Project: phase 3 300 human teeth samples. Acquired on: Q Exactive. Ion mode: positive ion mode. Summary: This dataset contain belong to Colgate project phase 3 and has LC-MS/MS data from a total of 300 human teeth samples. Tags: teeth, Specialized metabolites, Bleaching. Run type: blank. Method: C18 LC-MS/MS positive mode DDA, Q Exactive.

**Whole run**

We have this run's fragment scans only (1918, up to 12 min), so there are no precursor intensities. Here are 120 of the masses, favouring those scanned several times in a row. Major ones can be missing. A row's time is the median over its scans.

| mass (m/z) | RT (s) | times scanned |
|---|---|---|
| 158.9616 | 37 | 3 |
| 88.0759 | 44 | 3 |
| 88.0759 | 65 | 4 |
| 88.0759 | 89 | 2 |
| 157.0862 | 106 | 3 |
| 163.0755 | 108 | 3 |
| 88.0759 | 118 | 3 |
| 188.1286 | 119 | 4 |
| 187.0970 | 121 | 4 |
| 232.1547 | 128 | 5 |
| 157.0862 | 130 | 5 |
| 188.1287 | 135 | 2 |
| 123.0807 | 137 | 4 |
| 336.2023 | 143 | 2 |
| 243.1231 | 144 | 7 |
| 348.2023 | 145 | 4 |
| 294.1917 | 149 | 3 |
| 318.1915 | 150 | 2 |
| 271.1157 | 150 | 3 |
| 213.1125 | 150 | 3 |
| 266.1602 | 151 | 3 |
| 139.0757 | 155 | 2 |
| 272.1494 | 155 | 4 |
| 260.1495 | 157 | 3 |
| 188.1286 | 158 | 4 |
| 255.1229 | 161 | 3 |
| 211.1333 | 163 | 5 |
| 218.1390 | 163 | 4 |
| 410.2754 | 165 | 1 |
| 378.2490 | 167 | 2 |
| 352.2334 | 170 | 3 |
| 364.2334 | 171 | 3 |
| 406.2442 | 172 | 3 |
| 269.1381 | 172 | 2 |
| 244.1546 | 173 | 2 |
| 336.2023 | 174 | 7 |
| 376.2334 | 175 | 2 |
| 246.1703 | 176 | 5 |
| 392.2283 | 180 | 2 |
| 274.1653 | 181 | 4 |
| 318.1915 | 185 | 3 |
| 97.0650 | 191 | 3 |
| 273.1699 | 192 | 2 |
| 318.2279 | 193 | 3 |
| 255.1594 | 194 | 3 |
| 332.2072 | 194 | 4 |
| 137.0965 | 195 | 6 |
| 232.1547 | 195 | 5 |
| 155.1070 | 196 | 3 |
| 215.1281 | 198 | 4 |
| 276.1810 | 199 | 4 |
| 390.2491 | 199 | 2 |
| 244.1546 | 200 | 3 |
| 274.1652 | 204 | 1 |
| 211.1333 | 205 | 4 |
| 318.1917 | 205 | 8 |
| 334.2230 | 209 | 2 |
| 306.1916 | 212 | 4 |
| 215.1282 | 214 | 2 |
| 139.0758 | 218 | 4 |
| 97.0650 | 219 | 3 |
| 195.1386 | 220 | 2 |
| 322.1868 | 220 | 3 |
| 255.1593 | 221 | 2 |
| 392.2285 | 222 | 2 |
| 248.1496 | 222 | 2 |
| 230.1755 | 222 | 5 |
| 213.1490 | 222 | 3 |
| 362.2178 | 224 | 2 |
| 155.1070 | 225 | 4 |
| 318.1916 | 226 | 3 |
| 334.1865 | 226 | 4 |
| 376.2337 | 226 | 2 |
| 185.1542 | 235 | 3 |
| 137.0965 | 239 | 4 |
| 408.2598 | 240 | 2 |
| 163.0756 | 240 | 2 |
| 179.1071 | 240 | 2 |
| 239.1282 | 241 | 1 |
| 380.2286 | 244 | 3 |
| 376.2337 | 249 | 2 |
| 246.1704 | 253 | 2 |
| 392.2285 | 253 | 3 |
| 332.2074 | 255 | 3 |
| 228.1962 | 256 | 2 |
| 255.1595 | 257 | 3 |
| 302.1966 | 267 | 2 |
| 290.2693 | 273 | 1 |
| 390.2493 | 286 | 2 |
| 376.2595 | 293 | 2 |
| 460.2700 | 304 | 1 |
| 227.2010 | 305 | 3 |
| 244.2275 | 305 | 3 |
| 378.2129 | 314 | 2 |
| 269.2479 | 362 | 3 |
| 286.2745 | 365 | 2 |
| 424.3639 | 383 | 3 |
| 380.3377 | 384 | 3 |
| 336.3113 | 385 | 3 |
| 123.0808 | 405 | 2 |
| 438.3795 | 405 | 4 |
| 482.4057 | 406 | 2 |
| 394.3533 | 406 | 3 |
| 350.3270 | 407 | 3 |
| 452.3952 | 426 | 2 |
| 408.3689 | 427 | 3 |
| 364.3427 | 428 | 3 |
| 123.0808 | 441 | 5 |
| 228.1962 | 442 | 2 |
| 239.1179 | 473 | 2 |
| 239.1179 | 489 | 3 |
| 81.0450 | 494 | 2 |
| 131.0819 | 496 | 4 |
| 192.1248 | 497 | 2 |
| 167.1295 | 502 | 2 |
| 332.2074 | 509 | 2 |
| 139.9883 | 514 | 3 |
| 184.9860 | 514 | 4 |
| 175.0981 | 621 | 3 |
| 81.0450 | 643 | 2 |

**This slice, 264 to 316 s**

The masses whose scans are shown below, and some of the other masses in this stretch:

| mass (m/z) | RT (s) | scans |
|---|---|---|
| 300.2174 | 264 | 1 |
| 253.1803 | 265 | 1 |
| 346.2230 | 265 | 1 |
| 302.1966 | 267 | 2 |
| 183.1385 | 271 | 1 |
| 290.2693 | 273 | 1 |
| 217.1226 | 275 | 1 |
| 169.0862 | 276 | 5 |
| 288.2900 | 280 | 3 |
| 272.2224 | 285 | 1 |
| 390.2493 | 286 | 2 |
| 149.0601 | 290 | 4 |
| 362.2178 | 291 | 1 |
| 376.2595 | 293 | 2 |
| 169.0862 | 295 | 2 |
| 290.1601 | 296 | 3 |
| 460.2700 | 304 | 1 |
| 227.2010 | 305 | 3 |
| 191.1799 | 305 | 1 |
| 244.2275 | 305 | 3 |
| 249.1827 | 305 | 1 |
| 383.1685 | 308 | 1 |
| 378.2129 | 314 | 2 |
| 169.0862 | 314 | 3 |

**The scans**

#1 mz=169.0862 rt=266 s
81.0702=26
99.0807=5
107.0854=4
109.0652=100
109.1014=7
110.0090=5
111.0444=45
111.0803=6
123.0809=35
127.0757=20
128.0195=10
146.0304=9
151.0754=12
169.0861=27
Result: Ion formula C9H13O3+; adduct and structure open.
Fragment ions: 169.0861 = C9H13O3+ precursor; 151.0754 = C9H11O2+ loss of H2O; 127.0757 = C7H11O2+ loss of C2H2O; 111.0803 = C7H11O+ loss of C2H2O2; 111.0444 = C6H7O2+ loss of C3H6O; 109.0652 = C7H9O+ loss of C2H4O2; 107.0854 = C8H11+ loss of CH2O3; 99.0807 = C6H11O+ loss of C3H2O2; 81.0702 = C6H9+ loss of C3H4O3

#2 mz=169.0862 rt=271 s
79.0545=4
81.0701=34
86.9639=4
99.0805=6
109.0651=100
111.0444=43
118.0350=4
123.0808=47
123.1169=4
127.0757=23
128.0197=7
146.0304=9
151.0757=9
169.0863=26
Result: Ion formula C9H13O3+; adduct and structure open.
Fragment ions: 169.0863 = C9H13O3+ precursor; 151.0757 = C9H11O2+ loss of H2O; 127.0757 = C7H11O2+ loss of C2H2O; 111.0444 = C6H7O2+ loss of C3H6O; 109.0651 = C7H9O+ loss of C2H4O2; 99.0805 = C6H11O+ loss of C3H2O2; 81.0701 = C6H9+ loss of C3H4O3; 79.0545 = C6H7+ loss of C3H6O3

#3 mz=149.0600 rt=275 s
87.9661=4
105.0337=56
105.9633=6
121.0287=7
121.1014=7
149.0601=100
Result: C9H9O2+; most likely C9H8O2 as [M+H]+. No structure assigned.
Fragment ions: 149.0601 = C9H9O2+ precursor; 121.0287 = C7H5O2+ loss of C2H4; 105.0337 = C7H5O+ loss of C2H4O
Chance of each structure for C9H8O2 [M+H]+: Vinyl benzoate, C=COC(=O)c1ccccc1 30%; 2,4-benzodioxepine, C1=c2ccccc2=COCO1 5%; other 65%

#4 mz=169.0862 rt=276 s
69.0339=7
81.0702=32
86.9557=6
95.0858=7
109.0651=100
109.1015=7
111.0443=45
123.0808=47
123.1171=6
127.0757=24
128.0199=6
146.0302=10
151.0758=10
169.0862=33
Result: Ion formula C9H13O3+; adduct and structure open.
Fragment ions: 169.0862 = C9H13O3+ precursor; 151.0758 = C9H11O2+ loss of H2O; 127.0757 = C7H11O2+ loss of C2H2O; 111.0443 = C6H7O2+ loss of C3H6O; 109.0651 = C7H9O+ loss of C2H4O2; 95.0858 = C7H11+ loss of C2H2O3; 81.0702 = C6H9+ loss of C3H4O3; 69.0339 = C4H5O+ loss of C5H8O2

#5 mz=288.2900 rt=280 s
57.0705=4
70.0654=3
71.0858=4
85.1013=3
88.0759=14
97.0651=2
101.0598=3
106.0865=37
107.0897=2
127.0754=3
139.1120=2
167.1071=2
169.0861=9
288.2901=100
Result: Ion formula C17H38NO2+; adduct and structure open.
Fragment ions: 288.2901 = C17H38NO2+ precursor; 139.1120 = C9H15O+; 101.0598 = C5H9O2+; 97.0651 = C6H9O+; 85.1013 = C6H13+; 71.0858 = C5H11+; 57.0705 = C4H9+

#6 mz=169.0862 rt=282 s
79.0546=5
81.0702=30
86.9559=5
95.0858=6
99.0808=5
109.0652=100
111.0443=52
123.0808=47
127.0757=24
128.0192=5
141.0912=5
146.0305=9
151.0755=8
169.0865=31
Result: Ion formula C9H13O3+; adduct and structure open.
Fragment ions: 169.0865 = C9H13O3+ precursor; 151.0755 = C9H11O2+ loss of H2O; 141.0912 = C8H13O2+ loss of CO; 127.0757 = C7H11O2+ loss of C2H2O; 111.0443 = C6H7O2+ loss of C3H6O; 109.0652 = C7H9O+ loss of C2H4O2; 99.0808 = C6H11O+ loss of C3H2O2; 95.0858 = C7H11+ loss of C2H2O3; 81.0702 = C6H9+ loss of C3H4O3; 79.0546 = C6H7+ loss of C3H6O3

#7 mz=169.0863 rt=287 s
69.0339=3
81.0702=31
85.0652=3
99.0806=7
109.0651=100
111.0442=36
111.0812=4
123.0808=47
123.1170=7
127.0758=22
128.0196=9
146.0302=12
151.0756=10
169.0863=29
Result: Ion formula C9H13O3+; adduct and structure open.
Fragment ions: 169.0863 = C9H13O3+ precursor; 151.0756 = C9H11O2+ loss of H2O; 127.0758 = C7H11O2+ loss of C2H2O; 111.0442 = C6H7O2+ loss of C3H6O; 109.0651 = C7H9O+ loss of C2H4O2; 99.0806 = C6H11O+ loss of C3H2O2; 81.0702 = C6H9+ loss of C3H4O3

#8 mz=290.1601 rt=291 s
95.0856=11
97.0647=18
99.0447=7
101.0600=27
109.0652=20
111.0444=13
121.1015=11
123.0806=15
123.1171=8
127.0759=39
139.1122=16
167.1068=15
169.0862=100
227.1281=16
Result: C13H24NO6+; most likely C13H20O6 as [M+NH4]+. No structure assigned.
Fragment ions: 227.1281 = C12H19O4+ loss of CH5NO2; 169.0862 = C9H13O3+ loss of C4H11NO3; 167.1068 = C10H15O2+ loss of C3H9NO4; 139.1122 = C9H15O+ loss of C4H9NO5; 127.0759 = C7H11O2+ loss of C6H13NO4; 123.1171 = C9H15+ loss of C4H9NO6; 121.1015 = C9H13+ loss of C4H11NO6; 111.0444 = C6H7O2+ loss of C7H17NO4; 109.0652 = C7H9O+ loss of C6H15NO5; 101.0600 = C5H9O2+ loss of C8H15NO4; 99.0447 = C5H7O2+ loss of C8H17NO4; 97.0647 = C6H9O+ loss of C7H15NO5; 95.0856 = C7H11+ loss of C6H13NO6

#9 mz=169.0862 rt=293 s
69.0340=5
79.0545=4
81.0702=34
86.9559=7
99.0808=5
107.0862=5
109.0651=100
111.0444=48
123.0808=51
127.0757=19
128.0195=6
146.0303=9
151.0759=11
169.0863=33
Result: Ion formula C9H13O3+; adduct and structure open.
Fragment ions: 169.0863 = C9H13O3+ precursor; 151.0759 = C9H11O2+ loss of H2O; 127.0757 = C7H11O2+ loss of C2H2O; 111.0444 = C6H7O2+ loss of C3H6O; 109.0651 = C7H9O+ loss of C2H4O2; 107.0862 = C8H11+ loss of CH2O3; 99.0808 = C6H11O+ loss of C3H2O2; 81.0702 = C6H9+ loss of C3H4O3; 79.0545 = C6H7+ loss of C3H6O3; 69.0340 = C4H5O+ loss of C5H8O2

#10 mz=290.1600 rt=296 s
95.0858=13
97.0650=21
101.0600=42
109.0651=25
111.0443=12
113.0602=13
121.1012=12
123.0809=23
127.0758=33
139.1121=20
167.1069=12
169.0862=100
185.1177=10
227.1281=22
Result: C13H24NO6+; most likely C13H20O6 as [M+NH4]+. No structure assigned.
Fragment ions: 227.1281 = C12H19O4+ loss of CH5NO2; 185.1177 = C10H17O3+ loss of C3H7NO3; 169.0862 = C9H13O3+ loss of C4H11NO3; 167.1069 = C10H15O2+ loss of C3H9NO4; 139.1121 = C9H15O+ loss of C4H9NO5; 127.0758 = C7H11O2+ loss of C6H13NO4; 121.1012 = C9H13+ loss of C4H11NO6; 113.0602 = C6H9O2+ loss of C7H15NO4; 111.0443 = C6H7O2+ loss of C7H17NO4; 109.0651 = C7H9O+ loss of C6H15NO5; 101.0600 = C5H9O2+ loss of C8H15NO4; 97.0650 = C6H9O+ loss of C7H15NO5; 95.0858 = C7H11+ loss of C6H13NO6

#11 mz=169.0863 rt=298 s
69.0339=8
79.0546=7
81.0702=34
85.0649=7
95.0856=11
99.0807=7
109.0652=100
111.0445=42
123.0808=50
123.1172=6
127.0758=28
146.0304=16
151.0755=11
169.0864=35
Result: Ion formula C9H13O3+; adduct and structure open.
Fragment ions: 169.0864 = C9H13O3+ precursor; 151.0755 = C9H11O2+ loss of H2O; 127.0758 = C7H11O2+ loss of C2H2O; 111.0445 = C6H7O2+ loss of C3H6O; 109.0652 = C7H9O+ loss of C2H4O2; 99.0807 = C6H11O+ loss of C3H2O2; 95.0856 = C7H11+ loss of C2H2O3; 85.0649 = C5H9O+ loss of C4H4O2; 81.0702 = C6H9+ loss of C3H4O3; 79.0546 = C6H7+ loss of C3H6O3; 69.0339 = C4H5O+ loss of C5H8O2

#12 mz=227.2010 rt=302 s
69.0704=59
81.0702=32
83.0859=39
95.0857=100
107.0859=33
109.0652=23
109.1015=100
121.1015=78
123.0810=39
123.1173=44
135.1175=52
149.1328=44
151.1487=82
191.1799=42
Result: Ion formula C14H27O2+; adduct and structure open.
Fragment ions: 191.1799 = C14H23+ loss of 2 H2O; 151.1487 = C11H19+ loss of C3H8O2; 149.1328 = C11H17+; 123.1173 = C9H15+ loss of C5H12O2; 121.1015 = C9H13+; 109.1015 = C8H13+ loss of C6H14O2; 109.0652 = C7H9O+; 107.0859 = C8H11+; 95.0857 = C7H11+ loss of C7H16O2; 83.0859 = C6H11+ loss of C8H16O2; 81.0702 = C6H9+ loss of C8H18O2; 69.0704 = C5H9+ loss of C9H18O2

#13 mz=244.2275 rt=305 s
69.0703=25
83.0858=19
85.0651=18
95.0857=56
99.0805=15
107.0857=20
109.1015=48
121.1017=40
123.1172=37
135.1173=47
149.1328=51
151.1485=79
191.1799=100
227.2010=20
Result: Ion formula C14H30NO2+; adduct and structure open.
Fragment ions: 227.2010 = C14H27O2+ loss of NH3; 191.1799 = C14H23+ loss of 2 H2O + NH3; 151.1485 = C11H19+; 149.1328 = C11H17+; 123.1172 = C9H15+; 121.1017 = C9H13+; 109.1015 = C8H13+; 107.0857 = C8H11+; 99.0805 = C6H11O+ loss of C8H19NO; 95.0857 = C7H11+; 85.0651 = C5H9O+ loss of C9H21NO; 83.0858 = C6H11+ loss of C8H19NO2; 69.0703 = C5H9+ loss of C9H21NO2

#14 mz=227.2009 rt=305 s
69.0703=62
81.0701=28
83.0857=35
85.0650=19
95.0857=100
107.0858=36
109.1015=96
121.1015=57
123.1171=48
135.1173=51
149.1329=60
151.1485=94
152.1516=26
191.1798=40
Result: C14H27O2+; most likely C14H26O2 as [M+H]+. No structure assigned.
Fragment ions: 191.1798 = C14H23+ loss of 2 H2O; 151.1485 = C11H19+ loss of C3H8O2; 149.1329 = C11H17+; 123.1171 = C9H15+ loss of C5H12O2; 121.1015 = C9H13+; 109.1015 = C8H13+ loss of C6H14O2; 107.0858 = C8H11+; 95.0857 = C7H11+ loss of C7H16O2; 85.0650 = C5H9O+ loss of C9H18O; 83.0857 = C6H11+ loss of C8H16O2; 81.0701 = C6H9+ loss of C8H18O2; 69.0703 = C5H9+ loss of C9H18O2

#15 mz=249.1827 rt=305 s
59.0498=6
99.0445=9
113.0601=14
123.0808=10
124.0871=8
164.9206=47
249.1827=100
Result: Elutes with scan 14, and the two masses fit one molecule, C14H26O2, as [M+H]+ there and [M+Na]+ here. The ion is then C14H26NaO2+.

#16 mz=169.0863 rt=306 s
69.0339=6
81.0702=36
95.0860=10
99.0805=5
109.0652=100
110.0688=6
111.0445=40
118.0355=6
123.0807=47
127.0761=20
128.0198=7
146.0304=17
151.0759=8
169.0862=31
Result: Ion formula C9H13O3+; adduct and structure open.
Fragment ions: 169.0862 = C9H13O3+ precursor; 151.0759 = C9H11O2+ loss of H2O; 127.0761 = C7H11O2+ loss of C2H2O; 111.0445 = C6H7O2+ loss of C3H6O; 109.0652 = C7H9O+ loss of C2H4O2; 99.0805 = C6H11O+ loss of C3H2O2; 95.0860 = C7H11+ loss of C2H2O3; 81.0702 = C6H9+ loss of C3H4O3; 69.0339 = C4H5O+ loss of C5H8O2

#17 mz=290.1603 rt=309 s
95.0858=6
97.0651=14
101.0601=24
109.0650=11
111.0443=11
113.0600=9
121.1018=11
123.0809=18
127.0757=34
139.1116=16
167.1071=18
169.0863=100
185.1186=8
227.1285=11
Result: C13H24NO6+; most likely C13H20O6 as [M+NH4]+. No structure assigned.
Fragment ions: 227.1285 = C12H19O4+ loss of CH5NO2; 185.1186 = C10H17O3+ loss of C3H7NO3; 169.0863 = C9H13O3+ loss of C4H11NO3; 167.1071 = C10H15O2+ loss of C3H9NO4; 139.1116 = C9H15O+ loss of C4H9NO5; 127.0757 = C7H11O2+ loss of C6H13NO4; 121.1018 = C9H13+ loss of C4H11NO6; 113.0600 = C6H9O2+ loss of C7H15NO4; 111.0443 = C6H7O2+ loss of C7H17NO4; 109.0650 = C7H9O+ loss of C6H15NO5; 101.0601 = C5H9O2+ loss of C8H15NO4; 97.0651 = C6H9O+ loss of C7H15NO5; 95.0858 = C7H11+ loss of C6H13NO6

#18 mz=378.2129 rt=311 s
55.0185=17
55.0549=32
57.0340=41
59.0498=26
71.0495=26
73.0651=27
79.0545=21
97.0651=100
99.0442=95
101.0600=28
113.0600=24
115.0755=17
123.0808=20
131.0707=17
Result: Ion formula C17H32NO8+; adduct and structure open.
Fragment ions: 131.0707 = C6H11O3+; 115.0755 = C6H11O2+; 113.0600 = C6H9O2+; 101.0600 = C5H9O2+; 99.0442 = C5H7O2+; 97.0651 = C6H9O+; 79.0545 = C6H7+; 73.0651 = C4H9O+; 71.0495 = C4H7O+; 59.0498 = C3H7O+; 57.0340 = C3H5O+; 55.0549 = C4H7+; 55.0185 = C3H3O+
Chance of each structure for C17H28O8 [M+NH4]+: C(OCC(COCC1CO1)(COCC1CO1)COCC1CO1)C1CO1 23%; other 77%

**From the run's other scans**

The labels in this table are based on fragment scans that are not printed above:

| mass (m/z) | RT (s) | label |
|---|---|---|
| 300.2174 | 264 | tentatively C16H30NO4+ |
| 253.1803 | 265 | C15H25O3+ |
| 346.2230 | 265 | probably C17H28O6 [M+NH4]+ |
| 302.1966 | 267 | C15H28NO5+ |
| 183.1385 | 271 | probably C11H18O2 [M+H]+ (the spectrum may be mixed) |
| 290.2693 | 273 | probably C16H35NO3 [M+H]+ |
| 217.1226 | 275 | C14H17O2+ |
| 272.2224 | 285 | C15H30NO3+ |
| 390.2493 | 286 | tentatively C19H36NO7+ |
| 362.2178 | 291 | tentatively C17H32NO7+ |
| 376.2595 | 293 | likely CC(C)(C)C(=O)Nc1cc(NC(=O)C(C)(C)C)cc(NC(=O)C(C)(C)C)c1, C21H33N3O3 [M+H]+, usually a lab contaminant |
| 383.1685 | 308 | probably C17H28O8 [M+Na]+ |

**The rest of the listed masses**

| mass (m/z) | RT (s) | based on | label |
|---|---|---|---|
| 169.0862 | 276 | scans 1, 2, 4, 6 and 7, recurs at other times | C9H13O3+ (perhaps background, or a peak's tail) |
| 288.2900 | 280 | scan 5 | C17H38NO2+ |
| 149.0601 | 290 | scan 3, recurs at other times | probably C9H8O2 [M+H]+ (perhaps background, or a peak's tail) |
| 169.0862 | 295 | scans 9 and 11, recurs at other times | C9H13O3+ (perhaps background, or a peak's tail) |
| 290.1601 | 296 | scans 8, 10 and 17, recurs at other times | probably C13H20O6 [M+NH4]+ (perhaps background, or a peak's tail) |
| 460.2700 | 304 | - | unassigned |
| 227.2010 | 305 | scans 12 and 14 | probably C14H26O2 [M+H]+ |
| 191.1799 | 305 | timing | probably [M+H-2H2O]+ of the molecule that gives 227.2010 (C14H26O2) |
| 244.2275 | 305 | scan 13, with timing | probably [M+NH4]+ of the molecule that gives 227.2010 (C14H26O2) |
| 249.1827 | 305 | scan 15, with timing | probably [M+Na]+ of the molecule that gives 227.2010 (C14H26O2) |
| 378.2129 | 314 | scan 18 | C17H32NO8+ |
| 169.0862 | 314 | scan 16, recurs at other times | C9H13O3+ (perhaps background, or a peak's tail) |

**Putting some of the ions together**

- At 305 s, 4 masses probably come from one molecule, C14H26O2: 227.2010 [M+H]+, 249.1827 [M+Na]+, 244.2275 [M+NH4]+ and 191.1799 [M+H-2H2O]+.